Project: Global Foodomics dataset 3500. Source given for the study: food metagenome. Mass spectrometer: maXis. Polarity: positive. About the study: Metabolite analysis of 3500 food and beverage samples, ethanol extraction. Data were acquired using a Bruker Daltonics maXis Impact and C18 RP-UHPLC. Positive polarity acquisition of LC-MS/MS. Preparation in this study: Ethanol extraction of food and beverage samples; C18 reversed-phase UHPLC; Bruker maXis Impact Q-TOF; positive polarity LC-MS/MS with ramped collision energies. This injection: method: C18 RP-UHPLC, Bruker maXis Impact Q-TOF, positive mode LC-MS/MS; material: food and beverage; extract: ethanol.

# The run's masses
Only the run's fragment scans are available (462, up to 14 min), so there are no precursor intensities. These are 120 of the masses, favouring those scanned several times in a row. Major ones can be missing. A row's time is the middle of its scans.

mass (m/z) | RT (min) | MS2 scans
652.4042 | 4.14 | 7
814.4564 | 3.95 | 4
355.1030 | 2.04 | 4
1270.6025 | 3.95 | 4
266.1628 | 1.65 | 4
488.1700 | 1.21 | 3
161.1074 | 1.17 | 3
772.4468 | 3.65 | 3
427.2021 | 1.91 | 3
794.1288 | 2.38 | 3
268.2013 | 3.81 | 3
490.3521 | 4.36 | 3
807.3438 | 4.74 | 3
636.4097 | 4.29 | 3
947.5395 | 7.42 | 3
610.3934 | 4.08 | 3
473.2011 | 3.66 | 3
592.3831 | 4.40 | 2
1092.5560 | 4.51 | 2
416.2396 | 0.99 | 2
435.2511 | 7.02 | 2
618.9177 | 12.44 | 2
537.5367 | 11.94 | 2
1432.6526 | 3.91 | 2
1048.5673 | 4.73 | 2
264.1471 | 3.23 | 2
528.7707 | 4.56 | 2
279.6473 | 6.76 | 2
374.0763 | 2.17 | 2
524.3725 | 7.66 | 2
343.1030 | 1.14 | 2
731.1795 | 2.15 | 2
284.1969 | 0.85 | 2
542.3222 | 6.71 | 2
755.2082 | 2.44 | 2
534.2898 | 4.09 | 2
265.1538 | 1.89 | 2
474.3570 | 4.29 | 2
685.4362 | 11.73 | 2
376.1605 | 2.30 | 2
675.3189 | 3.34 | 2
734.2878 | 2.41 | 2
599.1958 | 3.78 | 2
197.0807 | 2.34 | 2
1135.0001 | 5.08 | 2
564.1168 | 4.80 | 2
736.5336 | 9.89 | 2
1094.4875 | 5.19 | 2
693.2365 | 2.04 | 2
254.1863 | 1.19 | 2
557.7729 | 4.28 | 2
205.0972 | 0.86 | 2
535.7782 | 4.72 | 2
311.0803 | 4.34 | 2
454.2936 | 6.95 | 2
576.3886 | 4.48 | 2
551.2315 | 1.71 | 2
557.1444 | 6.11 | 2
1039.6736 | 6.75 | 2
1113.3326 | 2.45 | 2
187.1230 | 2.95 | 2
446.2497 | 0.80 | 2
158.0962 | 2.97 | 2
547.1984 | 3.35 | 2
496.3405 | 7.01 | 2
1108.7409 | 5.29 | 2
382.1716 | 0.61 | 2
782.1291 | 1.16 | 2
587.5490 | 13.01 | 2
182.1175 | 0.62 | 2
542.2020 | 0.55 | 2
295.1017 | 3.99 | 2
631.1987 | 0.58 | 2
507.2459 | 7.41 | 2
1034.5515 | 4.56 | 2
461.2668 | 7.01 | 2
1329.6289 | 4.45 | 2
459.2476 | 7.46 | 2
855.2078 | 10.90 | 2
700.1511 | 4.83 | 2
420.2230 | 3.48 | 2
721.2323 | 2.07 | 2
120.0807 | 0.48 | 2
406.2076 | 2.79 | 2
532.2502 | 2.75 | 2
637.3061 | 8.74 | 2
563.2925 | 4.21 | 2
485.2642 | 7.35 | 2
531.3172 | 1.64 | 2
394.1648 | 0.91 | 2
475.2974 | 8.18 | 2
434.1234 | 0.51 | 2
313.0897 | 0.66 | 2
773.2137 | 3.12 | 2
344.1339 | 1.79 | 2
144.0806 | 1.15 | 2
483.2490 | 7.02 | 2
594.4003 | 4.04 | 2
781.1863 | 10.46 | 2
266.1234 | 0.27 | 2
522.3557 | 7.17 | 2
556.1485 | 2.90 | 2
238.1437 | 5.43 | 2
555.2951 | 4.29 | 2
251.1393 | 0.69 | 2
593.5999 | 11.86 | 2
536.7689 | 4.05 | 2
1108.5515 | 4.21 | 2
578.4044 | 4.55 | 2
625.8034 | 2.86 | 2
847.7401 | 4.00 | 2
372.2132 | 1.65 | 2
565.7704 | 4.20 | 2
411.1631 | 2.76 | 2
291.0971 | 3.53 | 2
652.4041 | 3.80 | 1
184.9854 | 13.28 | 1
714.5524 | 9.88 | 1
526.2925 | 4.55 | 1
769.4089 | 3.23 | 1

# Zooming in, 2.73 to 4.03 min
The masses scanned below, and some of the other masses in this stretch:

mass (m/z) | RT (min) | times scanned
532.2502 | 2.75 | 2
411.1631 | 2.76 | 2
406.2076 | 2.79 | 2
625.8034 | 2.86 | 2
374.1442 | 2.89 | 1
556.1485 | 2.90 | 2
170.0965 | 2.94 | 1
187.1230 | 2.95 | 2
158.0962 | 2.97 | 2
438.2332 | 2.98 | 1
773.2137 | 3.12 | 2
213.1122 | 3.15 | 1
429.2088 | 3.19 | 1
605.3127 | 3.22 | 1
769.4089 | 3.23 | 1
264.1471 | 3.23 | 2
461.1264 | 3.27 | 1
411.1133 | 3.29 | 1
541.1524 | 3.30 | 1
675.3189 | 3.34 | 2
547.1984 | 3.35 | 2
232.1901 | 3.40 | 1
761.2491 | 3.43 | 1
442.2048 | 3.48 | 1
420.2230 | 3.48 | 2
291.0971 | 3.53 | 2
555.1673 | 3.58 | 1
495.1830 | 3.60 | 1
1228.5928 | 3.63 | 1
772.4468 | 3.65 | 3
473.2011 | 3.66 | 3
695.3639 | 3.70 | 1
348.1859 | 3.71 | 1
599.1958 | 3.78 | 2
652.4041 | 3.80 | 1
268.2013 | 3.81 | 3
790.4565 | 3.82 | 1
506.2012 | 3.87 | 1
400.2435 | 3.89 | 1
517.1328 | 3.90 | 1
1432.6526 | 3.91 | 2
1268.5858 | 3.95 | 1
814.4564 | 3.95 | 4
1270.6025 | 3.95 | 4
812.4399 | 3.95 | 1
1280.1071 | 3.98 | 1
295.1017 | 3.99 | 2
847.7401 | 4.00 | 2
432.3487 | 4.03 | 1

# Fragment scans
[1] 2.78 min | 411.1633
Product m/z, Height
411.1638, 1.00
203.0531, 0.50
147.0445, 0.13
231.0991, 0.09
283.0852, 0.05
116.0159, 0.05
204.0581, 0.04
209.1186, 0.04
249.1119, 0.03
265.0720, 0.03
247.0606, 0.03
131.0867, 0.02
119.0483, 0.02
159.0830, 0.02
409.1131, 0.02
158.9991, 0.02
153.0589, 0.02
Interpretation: Ion C18H28NaO9+, likely [M+Na]+ of C18H28O9; structure open. A better scan would help confirm this. Estimated probability 0.89.
Annotated peaks:
- 411.1638: precursor
- 249.1119: C14H17O4+
- 231.0991: C12H16NaO3+
- 203.0531: C6H12NaO6+
- 147.0445: C9H7O2+
- 119.0483: C8H7O+

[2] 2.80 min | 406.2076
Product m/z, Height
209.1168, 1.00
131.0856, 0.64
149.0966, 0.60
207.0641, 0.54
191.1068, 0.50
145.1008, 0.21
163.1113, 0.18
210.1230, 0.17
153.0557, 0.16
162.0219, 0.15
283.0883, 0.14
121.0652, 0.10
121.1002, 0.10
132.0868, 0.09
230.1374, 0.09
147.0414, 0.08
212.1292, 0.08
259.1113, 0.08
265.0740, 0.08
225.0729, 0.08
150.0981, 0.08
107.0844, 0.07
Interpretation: Appears at about the same time as scan 1, and the two masses fit one molecule, C18H28O9, as [M+Na]+ there and [M+NH4]+ here. Tentatively 12:4+3O fatty acyl hexoside, O=C(O)CC1CCC(=O)C1CC=CCCOC1OC(CO)C(O)C(O)C1O or a related isomer (C18H28O9, [M+NH4]+). Estimated probability 0.67. Class: Fatty Acyls.
Annotated peaks:
- 230.1374: C11H20NO4+
- 212.1292: C11H18NO3+
- 209.1168: C12H17O3+
- 207.0641: C11H11O4+
- 191.1068: C12H15O2+
- 163.1113: C11H15O+
- 149.0966: C10H13O+
- 145.1008: C11H13+
- 131.0856: C10H11+
- 121.1002: C9H13+
- 121.0652: C8H9O+
- 107.0844: C8H11+

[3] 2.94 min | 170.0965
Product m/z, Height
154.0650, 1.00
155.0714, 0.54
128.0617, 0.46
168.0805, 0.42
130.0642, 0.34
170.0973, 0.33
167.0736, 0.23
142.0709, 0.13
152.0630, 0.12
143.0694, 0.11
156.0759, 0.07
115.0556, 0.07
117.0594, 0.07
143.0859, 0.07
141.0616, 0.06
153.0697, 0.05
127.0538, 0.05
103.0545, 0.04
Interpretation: Composition C12H12N+; not identified further. Estimated probability 1.00.
Annotated peaks:
- 170.0973: precursor
- 154.0650: C11H8N+
- 153.0697: C12H9+
- 143.0859: C11H11+
- 130.0642: C9H8N+
- 128.0617: C10H8+•
- 127.0538: C10H7+
- 103.0545: C8H7+

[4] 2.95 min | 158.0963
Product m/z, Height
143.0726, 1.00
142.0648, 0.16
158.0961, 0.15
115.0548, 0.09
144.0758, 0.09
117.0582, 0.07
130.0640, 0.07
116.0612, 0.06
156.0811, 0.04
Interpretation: Composition C11H12N+; not identified further. May be an in-source fragment. Estimated probability 1.00.
Annotated peaks:
- 158.0961: precursor
- 143.0726: C10H9N+•
- 142.0648: C10H8N+
- 130.0640: C9H8N+
- 115.0548: C9H7+

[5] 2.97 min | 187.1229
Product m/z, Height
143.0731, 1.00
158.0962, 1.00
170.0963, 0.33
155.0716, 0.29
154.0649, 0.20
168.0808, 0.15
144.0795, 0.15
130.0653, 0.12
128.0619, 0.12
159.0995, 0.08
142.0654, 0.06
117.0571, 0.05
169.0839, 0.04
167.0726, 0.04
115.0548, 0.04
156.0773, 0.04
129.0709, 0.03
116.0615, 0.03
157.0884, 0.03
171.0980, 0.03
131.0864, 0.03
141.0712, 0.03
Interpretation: Tentatively Tetrahydroharman, CC1NCCc2c1[nH]c1ccccc21 (C12H14N2, [M+H]+). Estimated probability 0.63.
Annotated peaks:
- 170.0963: C12H12N+
- 158.0962: C11H12N+
- 143.0731: C10H9N+•
- 142.0654: C10H8N+
- 130.0653: C9H8N+
- 128.0619: C10H8+•
Ranked candidates for C12H14N2 [M+H]+:
- Tetrahydroharman, CC1NCCc2c1[nH]c1ccccc21 (0.63)
- 1-methyl-2,3,4,5-tetrahydro-1H-pyrido[4,3-b]indole, CC1NCCc2[nH]c3ccccc3c21 (0.06)
- not listed (0.31)

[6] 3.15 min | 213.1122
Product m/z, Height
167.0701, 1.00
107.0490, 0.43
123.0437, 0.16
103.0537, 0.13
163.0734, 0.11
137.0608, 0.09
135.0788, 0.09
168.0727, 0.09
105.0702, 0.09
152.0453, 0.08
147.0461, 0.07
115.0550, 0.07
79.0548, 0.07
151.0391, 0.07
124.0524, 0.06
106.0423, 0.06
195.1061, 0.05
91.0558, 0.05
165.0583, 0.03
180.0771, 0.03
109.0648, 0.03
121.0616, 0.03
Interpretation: Ion C11H17O4+, likely [M+H]+ of C11H16O4; structure open. Estimated probability 1.00. Class: Phenols.
Annotated peaks:
- 167.0701: C9H11O3+
- 151.0391: C8H7O3+
- 123.0437: C7H7O2+
- 115.0550: C9H7+
- 107.0490: C7H7O+
- 105.0702: C8H9+
- 103.0537: C8H7+
- 79.0548: C6H7+

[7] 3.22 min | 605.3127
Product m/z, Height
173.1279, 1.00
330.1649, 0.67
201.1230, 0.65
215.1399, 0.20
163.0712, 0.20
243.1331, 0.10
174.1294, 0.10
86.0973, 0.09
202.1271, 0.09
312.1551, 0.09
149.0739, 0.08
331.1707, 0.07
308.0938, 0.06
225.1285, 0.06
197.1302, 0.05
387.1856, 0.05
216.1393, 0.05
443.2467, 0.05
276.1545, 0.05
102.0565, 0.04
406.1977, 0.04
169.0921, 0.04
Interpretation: Ion C25H45N6O11+, likely [M+H]+ of C25H44N6O11; structure open. Estimated probability 0.99. Class: Polypeptides.
Annotated peaks:
- 330.1649: C14H24N3O6+
- 312.1551: C14H22N3O5+
- 276.1545: C11H22N3O5+
- 243.1331: C11H19N2O4+
- 225.1285: C16H17O+
- 216.1393: C14H18NO+
- 215.1399: C10H19N2O3+
- 201.1230: C9H17N2O3+
- 173.1279: C8H17N2O2+
- 163.0712: C5H11N2O4+
- 86.0973: C5H12N+

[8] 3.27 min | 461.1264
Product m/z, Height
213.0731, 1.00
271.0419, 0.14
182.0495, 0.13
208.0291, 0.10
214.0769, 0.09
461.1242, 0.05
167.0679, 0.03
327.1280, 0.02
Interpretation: Ion C17H26NaO13+, likely [M+Na]+ of C17H26O13; structure open. Estimated probability 0.93.
Annotated peaks:
- 461.1242: precursor
- 271.0419: C9H12NaO8+
- 213.0731: C8H14NaO5+

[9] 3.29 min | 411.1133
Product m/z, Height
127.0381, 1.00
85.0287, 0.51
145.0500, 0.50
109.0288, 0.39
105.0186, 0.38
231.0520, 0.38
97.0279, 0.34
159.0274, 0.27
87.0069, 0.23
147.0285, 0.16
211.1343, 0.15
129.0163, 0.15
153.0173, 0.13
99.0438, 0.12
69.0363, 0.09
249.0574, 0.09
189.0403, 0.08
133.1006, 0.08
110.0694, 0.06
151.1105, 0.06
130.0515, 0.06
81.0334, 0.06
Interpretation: Tentative composition C15H23O13+. Estimated probability 0.80.
Annotated peaks:
- 189.0403: C7H9O6+
- 153.0173: C7H5O4+
- 147.0285: C5H7O5+
- 145.0500: C6H9O4+
- 133.1006: C10H13+
- 127.0381: C6H7O3+
- 109.0288: C6H5O2+
- 105.0186: C3H5O4+
- 99.0438: C5H7O2+
- 97.0279: C5H5O2+
- 87.0069: C3H3O3+
- 85.0287: C4H5O2+
- 81.0334: C5H5O+
Ranked candidates for C15H24O14 [M+H-H2O]+:
- O=C(O)CC(=O)OCC1OC(OC2C(CO)OC(O)C(O)C2O)C(O)C(O)C1O (in silico) (0.11)
- O=C(O)CC(=O)OCC1OC(OCC2OC(O)C(O)C(O)C2O)C(O)C(O)C1O (in silico) (0.06)
- not listed (0.83)

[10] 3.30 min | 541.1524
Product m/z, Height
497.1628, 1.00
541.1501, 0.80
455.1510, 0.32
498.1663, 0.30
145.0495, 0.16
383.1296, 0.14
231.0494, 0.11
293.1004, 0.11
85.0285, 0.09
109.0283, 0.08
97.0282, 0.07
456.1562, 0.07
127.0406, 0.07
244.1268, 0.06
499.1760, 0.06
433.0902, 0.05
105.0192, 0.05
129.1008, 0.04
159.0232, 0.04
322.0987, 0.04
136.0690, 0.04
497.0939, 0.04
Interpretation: Ion C22H30NaO14+, likely [M+Na]+ of C22H30O14; structure open. Estimated probability 0.96.
Annotated peaks:
- 541.1501: precursor
- 497.1628: C21H30NaO12+
- 455.1510: C19H28NaO11+
- 383.1296: C16H24NaO9+
- 231.0494: C9H11O7+
- 145.0495: C6H9O4+
- 109.0283: C6H5O2+
- 97.0282: C5H5O2+
- 85.0285: C4H5O2+
Ranked candidates for C22H30O14 [M+Na]+:
- O=C(O)CC(=O)OCC1OC(OCC2OC(OCc3ccccc3)C(O)C(O)C2O)C(O)C(O)C1O (in silico) (0.14)
- not listed (0.86)

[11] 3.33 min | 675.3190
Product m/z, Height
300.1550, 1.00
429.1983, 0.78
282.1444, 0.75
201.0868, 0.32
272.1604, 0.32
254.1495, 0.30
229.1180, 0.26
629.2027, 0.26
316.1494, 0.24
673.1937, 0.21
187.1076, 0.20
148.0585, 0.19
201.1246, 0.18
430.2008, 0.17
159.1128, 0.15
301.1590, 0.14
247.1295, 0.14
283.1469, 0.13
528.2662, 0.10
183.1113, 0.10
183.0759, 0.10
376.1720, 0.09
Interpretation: Ion C28H47N6O13+, likely [M+H]+ of C28H46N6O13; structure open. Estimated probability 0.97. Class: Carboxylic acids and derivatives.
Annotated peaks:
- 376.1720: C15H26N3O8+
- 316.1494: C13H22N3O6+
- 300.1550: C13H22N3O5+
- 282.1444: C13H20N3O4+
- 272.1604: C12H22N3O4+
- 254.1495: C12H20N3O3+
- 201.1246: C12H15N3+•
- 201.0868: C8H13N2O4+
- 187.1076: C8H15N2O3+
- 183.1113: C7H13N5O+•
- 183.0759: C8H11N2O3+
- 159.1128: C7H15N2O2+
Ranked candidates for C28H46N6O13 [M+H]+:
- CC(=O)NC(C)C(=O)NC(CO)C(=O)NC(C(=O)NC(CCC(=O)O)C(=O)NC(C(=O)NC(CCC(=O)O)C(=O)O)C(C)C)C(C)C (in silico) (0.15)
- not listed (0.85)

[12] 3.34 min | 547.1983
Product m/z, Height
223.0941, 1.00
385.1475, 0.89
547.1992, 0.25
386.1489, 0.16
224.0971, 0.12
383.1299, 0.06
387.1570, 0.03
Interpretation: Ion C22H36NaO14+, likely [M+Na]+ of C22H36O14; structure open. Estimated probability 0.98.
Annotated peaks:
- 547.1992: precursor
- 385.1475: C16H26NaO9+
- 383.1299: C16H24NaO9+
- 223.0941: C10H16NaO4+

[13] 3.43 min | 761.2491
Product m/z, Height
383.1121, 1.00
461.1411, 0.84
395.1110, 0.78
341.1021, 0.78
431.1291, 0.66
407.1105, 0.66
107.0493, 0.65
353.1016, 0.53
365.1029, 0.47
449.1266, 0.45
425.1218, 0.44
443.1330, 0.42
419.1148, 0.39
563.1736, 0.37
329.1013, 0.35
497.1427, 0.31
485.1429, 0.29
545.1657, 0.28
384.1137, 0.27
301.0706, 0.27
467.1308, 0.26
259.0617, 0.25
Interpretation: Ion C33H45O20+, likely [M+H]+ of C33H44O20; structure open. Estimated probability 0.93.
Annotated peaks:
- 563.1736: C27H31O13+
- 461.1411: C23H25O10+
- 449.1266: C18H25O13+
- 443.1330: C23H23O9+
- 407.1105: C23H19O7+
- 395.1110: C22H19O7+
- 383.1121: C21H19O7+
- 365.1029: C21H17O6+
- 353.1016: C20H17O6+
- 341.1021: C19H17O6+
- 329.1013: C18H17O6+
- 301.0706: C16H13O6+
- 107.0493: C7H7O+

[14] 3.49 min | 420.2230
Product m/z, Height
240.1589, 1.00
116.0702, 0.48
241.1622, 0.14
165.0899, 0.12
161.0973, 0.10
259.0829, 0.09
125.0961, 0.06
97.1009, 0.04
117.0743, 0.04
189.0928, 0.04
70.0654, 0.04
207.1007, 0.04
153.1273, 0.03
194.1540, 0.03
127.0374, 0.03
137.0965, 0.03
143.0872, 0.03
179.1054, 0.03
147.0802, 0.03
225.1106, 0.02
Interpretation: Ion C19H34NO9+, likely [M+H]+ of C19H33NO9; structure open. Estimated probability 0.93. Class: Fatty Acyls.
Annotated peaks:
- 240.1589: C13H22NO3+
- 165.0899: C10H13O2+
- 125.0961: C8H13O+
- 116.0702: C5H10NO2+
- 97.1009: C7H13+
- 70.0654: C4H8N+

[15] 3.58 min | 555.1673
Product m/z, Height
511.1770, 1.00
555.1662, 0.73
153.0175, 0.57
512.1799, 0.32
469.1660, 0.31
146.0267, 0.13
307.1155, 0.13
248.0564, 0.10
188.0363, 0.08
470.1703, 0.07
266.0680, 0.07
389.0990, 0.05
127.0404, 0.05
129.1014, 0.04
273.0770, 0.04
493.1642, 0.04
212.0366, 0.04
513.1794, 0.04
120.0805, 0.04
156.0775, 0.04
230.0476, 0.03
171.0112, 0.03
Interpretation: Ion C23H32NaO14+, likely [M+Na]+ of C23H32O14; structure open. Estimated probability 0.97. Class: Organooxygen compounds.
Annotated peaks:
- 555.1662: precursor
- 511.1770: C22H32NaO12+
- 469.1660: C20H30NaO11+
- 273.0770: C15H13O5+
- 153.0175: C7H5O4+

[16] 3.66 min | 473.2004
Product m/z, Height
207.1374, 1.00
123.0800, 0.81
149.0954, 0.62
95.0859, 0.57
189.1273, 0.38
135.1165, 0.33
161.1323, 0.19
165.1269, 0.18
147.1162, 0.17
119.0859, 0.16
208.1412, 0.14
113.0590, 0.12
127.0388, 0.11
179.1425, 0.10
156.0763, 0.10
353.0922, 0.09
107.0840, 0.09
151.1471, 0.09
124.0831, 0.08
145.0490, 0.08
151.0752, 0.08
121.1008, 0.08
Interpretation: Ion C22H33O11+, likely [M+H]+ of C22H32O11; structure open. Estimated probability 0.91.
Annotated peaks:
- 207.1374: C13H19O2+
- 189.1273: C13H17O+
- 179.1425: C12H19O+
- 165.1269: C11H17O+
- 161.1323: C12H17+
- 151.1471: C11H19+
- 151.0752: C9H11O2+
- 149.0954: C10H13O+
- 147.1162: C11H15+
- 145.0490: C6H9O4+
- 135.1165: C10H15+
- 127.0388: C6H7O3+
- 123.0800: C8H11O+
- 121.1008: C9H13+
- 119.0859: C9H11+
- 113.0590: C6H9O2+
- 95.0859: C7H11+

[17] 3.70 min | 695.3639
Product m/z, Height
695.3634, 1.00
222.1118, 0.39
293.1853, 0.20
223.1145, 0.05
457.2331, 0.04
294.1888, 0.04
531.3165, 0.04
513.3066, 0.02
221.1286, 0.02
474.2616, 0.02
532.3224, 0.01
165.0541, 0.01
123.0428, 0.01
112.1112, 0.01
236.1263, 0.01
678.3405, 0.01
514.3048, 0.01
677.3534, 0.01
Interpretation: Ion C37H51N4O9+, likely [M+H]+ of C37H50N4O9; structure open. Estimated probability 0.99. Class: Phenols.
Annotated peaks:
- 695.3634: precursor
- 531.3165: C28H43N4O6+
- 457.2331: C25H33N2O6+
- 293.1853: C16H25N2O3+
- 222.1118: C12H16NO3+
- 221.1286: C12H17N2O2+
Ranked candidates for C37H50N4O9 [M+H]+:
- NCCCN(CCCCN(CCCNC(=O)CCc1ccc(O)c(O)c1)C(=O)CCc1ccc(O)c(O)c1)C(=O)CCc1ccc(O)c(O)c1 (0.19)
- O=C(CCc1ccc(O)c(O)c1)NCCCNCCCCN(CCCNC(=O)CCc1ccc(O)c(O)c1)C(=O)CCc1ccc(O)c(O)c1 (in silico) (0.19)
- not listed (0.62)

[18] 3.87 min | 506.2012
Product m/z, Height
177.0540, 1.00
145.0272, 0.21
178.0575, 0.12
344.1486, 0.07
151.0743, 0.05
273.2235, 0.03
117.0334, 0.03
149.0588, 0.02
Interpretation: Composition C25H32NO10+; not identified further. Estimated probability 0.99. Class: Organooxygen compounds.
Annotated peaks:
- 344.1486: C19H22NO5+
- 177.0540: C10H9O3+
- 151.0743: C9H11O2+

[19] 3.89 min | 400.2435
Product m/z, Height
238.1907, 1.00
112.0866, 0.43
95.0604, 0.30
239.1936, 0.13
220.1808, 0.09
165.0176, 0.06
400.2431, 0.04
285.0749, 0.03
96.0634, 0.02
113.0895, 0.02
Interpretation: Ion C19H34N3O6+, likely [M+H]+ of C19H33N3O6; structure open. Estimated probability 0.93.
Annotated peaks:
- 400.2431: precursor
- 238.1907: C13H24N3O+
- 220.1808: C13H22N3+
- 165.0176: C8H5O4+
- 112.0866: C5H10N3+
- 95.0604: C5H7N2+
Ranked candidates for C19H33N3O6 [M+H]+:
- CCCCCCCC(=O)NCCc1cncn1C1OC(CO)C(O)C(O)C1O (in silico) (0.18)
- not listed (0.82)

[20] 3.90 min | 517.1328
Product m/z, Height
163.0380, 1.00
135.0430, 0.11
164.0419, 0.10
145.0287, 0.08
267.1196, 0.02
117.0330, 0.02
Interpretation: Isochlorogenic acid A, O=C(C=Cc1ccc(O)c(O)c1)OC1CC(O)(C(=O)O)CC(OC(=O)C=Cc2ccc(O)c(O)c2)C1O or a close isomer (C25H24O12, [M+H]+). Estimated probability 0.94. Class: Organooxygen compounds.
Annotated peaks:
- 163.0380: C9H7O3+
- 145.0287: C9H5O2+
- 135.0430: C8H7O2+
Ranked candidates for C25H24O12 [M+H]+:
- Isochlorogenic acid A, O=C(C=Cc1ccc(O)c(O)c1)OC1CC(O)(C(=O)O)CC(OC(=O)C=Cc2ccc(O)c(O)c2)C1O (0.42)
- 3,4-di-O-caffeoylquinic acid, O=C(C=Cc1ccc(O)c(O)c1)OC1CC(O)(C(=O)O)CC(O)C1OC(=O)C=Cc1ccc(O)c(O)c1 (0.17)
- Cynarin, O=C(C=Cc1ccc(O)c(O)c1)OC1CC(OC(=O)C=Cc2ccc(O)c(O)c2)(C(=O)O)CC(O)C1O (0.13)
- 1,4-Dicaffeoylquinic acid, O=C(C=Cc1ccc(O)c(O)c1)OC1C(O)CC(OC(=O)C=Cc2ccc(O)c(O)c2)(C(=O)O)CC1O (0.06)
- not listed (0.22)

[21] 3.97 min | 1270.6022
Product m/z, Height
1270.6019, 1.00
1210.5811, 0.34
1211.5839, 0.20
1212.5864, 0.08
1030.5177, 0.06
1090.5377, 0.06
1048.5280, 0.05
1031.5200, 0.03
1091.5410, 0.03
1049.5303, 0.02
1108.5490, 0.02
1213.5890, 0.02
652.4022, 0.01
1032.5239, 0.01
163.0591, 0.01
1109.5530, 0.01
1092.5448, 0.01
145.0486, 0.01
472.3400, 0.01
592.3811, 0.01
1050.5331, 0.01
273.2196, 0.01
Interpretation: Ion C58H94NO29+, likely [M+H]+ of C58H93NO29; structure open. What was isolated is the M+2 isotope of that ion. Estimated probability 0.73.

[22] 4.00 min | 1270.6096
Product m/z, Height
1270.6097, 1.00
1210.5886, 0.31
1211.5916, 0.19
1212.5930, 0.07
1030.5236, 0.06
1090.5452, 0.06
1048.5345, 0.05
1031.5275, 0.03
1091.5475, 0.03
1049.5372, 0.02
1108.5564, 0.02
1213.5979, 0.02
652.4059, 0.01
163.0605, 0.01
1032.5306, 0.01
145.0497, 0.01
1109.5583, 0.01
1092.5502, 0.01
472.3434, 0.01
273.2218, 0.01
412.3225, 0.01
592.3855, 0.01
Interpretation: Ion C58H96NO29+, likely [M+H]+ of C58H95NO29; structure open. Estimated probability 0.89. Class: Steroids and steroid derivatives.
Annotated peaks:
- 1270.6097: precursor
- 1211.5916: C56H93NO27+•
- 1210.5886: C56H92NO27+
- 1049.5372: C47H85O25+
- 1031.5275: C47H83O24+
- 163.0605: C6H11O5+
Ranked candidates for C58H95NO29 [M+H]+:
- Esculeoside A, CC(=O)OC1CC(COC2OC(CO)C(O)C(O)C2O)CNC12OC1CC3C4CCC5CC(OC6OC(CO)C(OC7OC(CO)C(O)C(OC8OCC(O)C(O)C8O)C7OC7OC(CO)C(O)C(O)C7O)C(O)C6O)CCC5(C)C4CCC3(C)C1C2C (0.47)
- CC(=O)OC1C(OC2OC(CO)C(O)C(O)C2O)C(C)CNC12OC1CC3C4CCC5CC(OC6OC(CO)C(OC7OC(CO)C(O)C(OC8OCC(O)C(O)C8O)C7OC7OC(CO)C(O)C(O)C7O)C(O)C6O)CCC5(C)C4CCC3(C)C1C2C (0.09)
- CC(=O)OC1CC(COC2OC(CO)C(O)C(O)C2O)CNC12OC1CC3C4CCC5CC(OC6OC(CO)C(OC7OC(CO)C(OC8OCC(O)C(O)C8O)C(O)C7OC7OC(CO)C(O)C(O)C7O)C(O)C6O)CCC5(C)C4CCC3(C)C1C2C (0.09)
- CC(=O)OC1CC(COC2OC(CO)C(O)C(O)C2O)CNC12OC1CC3C4CCC5CC(OC6OC(CO)C(OC7OC(CO)C(O)C(O)C7OC7OC(CO)C(O)C(OC8OCC(O)C(O)C8O)C7O)C(O)C6O)CCC5(C)C4CCC3(C)C1C2C (0.06)
- not listed (0.29)

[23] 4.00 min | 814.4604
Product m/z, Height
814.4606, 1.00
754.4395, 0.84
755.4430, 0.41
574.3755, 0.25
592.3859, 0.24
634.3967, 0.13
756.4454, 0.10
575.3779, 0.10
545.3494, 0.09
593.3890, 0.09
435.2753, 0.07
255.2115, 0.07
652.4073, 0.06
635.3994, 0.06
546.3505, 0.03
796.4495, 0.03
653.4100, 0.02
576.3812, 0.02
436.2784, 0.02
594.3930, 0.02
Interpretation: Losses from the precursor: C2H4O2 to 754.4395, C6H12O6 to 634.3967.

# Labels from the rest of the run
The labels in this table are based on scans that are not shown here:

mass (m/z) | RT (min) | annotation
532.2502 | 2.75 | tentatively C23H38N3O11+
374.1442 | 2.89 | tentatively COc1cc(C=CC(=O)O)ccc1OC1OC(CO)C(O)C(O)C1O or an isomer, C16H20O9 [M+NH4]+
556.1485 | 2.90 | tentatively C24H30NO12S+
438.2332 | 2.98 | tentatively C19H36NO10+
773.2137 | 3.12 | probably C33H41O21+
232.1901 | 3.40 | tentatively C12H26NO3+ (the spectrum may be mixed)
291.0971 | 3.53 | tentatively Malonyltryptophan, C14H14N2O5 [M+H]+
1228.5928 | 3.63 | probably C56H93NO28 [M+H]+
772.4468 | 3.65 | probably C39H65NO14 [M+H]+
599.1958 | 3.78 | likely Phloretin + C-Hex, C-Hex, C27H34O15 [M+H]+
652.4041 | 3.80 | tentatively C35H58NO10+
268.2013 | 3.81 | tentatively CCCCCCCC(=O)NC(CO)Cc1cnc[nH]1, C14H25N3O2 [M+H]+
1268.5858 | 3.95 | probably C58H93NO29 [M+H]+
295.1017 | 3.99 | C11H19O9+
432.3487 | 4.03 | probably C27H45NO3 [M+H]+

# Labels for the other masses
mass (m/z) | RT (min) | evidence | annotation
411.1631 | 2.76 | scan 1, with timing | probably [M+Na]+ of the molecule that gives 406.2076 (tentatively 12:4+3O fatty acyl hexoside or an isomer)
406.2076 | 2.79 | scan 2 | tentatively 12:4+3O fatty acyl hexoside or an isomer, C18H28O9 [M+NH4]+
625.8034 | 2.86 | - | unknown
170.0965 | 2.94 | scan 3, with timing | probably [M+H-NH3]+ of the molecule that gives 187.1230 (tentatively Tetrahydroharman)
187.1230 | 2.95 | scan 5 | tentatively Tetrahydroharman, C12H14N2 [M+H]+
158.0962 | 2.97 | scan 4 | C11H12N+
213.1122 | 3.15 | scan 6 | probably C11H16O4 [M+H]+
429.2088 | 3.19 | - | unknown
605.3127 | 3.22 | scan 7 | probably C25H44N6O11 [M+H]+
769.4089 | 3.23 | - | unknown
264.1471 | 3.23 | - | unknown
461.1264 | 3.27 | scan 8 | probably C17H26O13 [M+Na]+
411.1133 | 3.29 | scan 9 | tentatively C15H23O13+
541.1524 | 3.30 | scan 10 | probably C22H30O14 [M+Na]+
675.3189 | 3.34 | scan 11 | probably C28H46N6O13 [M+H]+
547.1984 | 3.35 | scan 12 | probably C22H36O14 [M+Na]+
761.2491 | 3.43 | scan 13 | probably C33H44O20 [M+H]+
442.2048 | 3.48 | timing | probably [M+Na]+ of the molecule that gives 420.2230 (C19H33NO9)
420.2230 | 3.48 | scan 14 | probably C19H33NO9 [M+H]+
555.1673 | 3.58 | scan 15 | probably C23H32O14 [M+Na]+
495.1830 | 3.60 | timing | probably [M+Na]+ of the molecule that gives 473.2011 (C22H32O11)
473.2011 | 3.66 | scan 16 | probably C22H32O11 [M+H]+
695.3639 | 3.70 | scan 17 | probably C37H50N4O9 [M+H]+
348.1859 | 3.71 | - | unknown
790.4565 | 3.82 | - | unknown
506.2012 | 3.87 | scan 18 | C25H32NO10+
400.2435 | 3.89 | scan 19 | probably C19H33N3O6 [M+H]+
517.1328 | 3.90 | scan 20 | Isochlorogenic acid A or an isomer, C25H24O12 [M+H]+
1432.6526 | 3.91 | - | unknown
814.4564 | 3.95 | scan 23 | unknown
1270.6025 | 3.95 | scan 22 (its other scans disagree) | probably C58H95NO29 [M+H]+
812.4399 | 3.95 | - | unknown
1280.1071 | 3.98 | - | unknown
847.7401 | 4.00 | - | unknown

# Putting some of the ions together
- At 2.79 min, 2 masses probably come from one molecule, tentatively 12:4+3O fatty acyl hexoside or an isomer (C18H28O9): 406.2076 [M+NH4]+ and 411.1631 [M+Na]+.
- At 2.95 min, 2 masses probably come from one molecule, tentatively Tetrahydroharman (C12H14N2): 187.1230 [M+H]+ and 170.0965 [M+H-NH3]+.
- At 3.48 min, 2 masses probably come from one molecule, C19H33NO9: 420.2230 [M+H]+ and 442.2048 [M+Na]+.
- At 3.66 min, 2 masses probably come from one molecule, C22H32O11: 473.2011 [M+H]+ and 495.1830 [M+Na]+.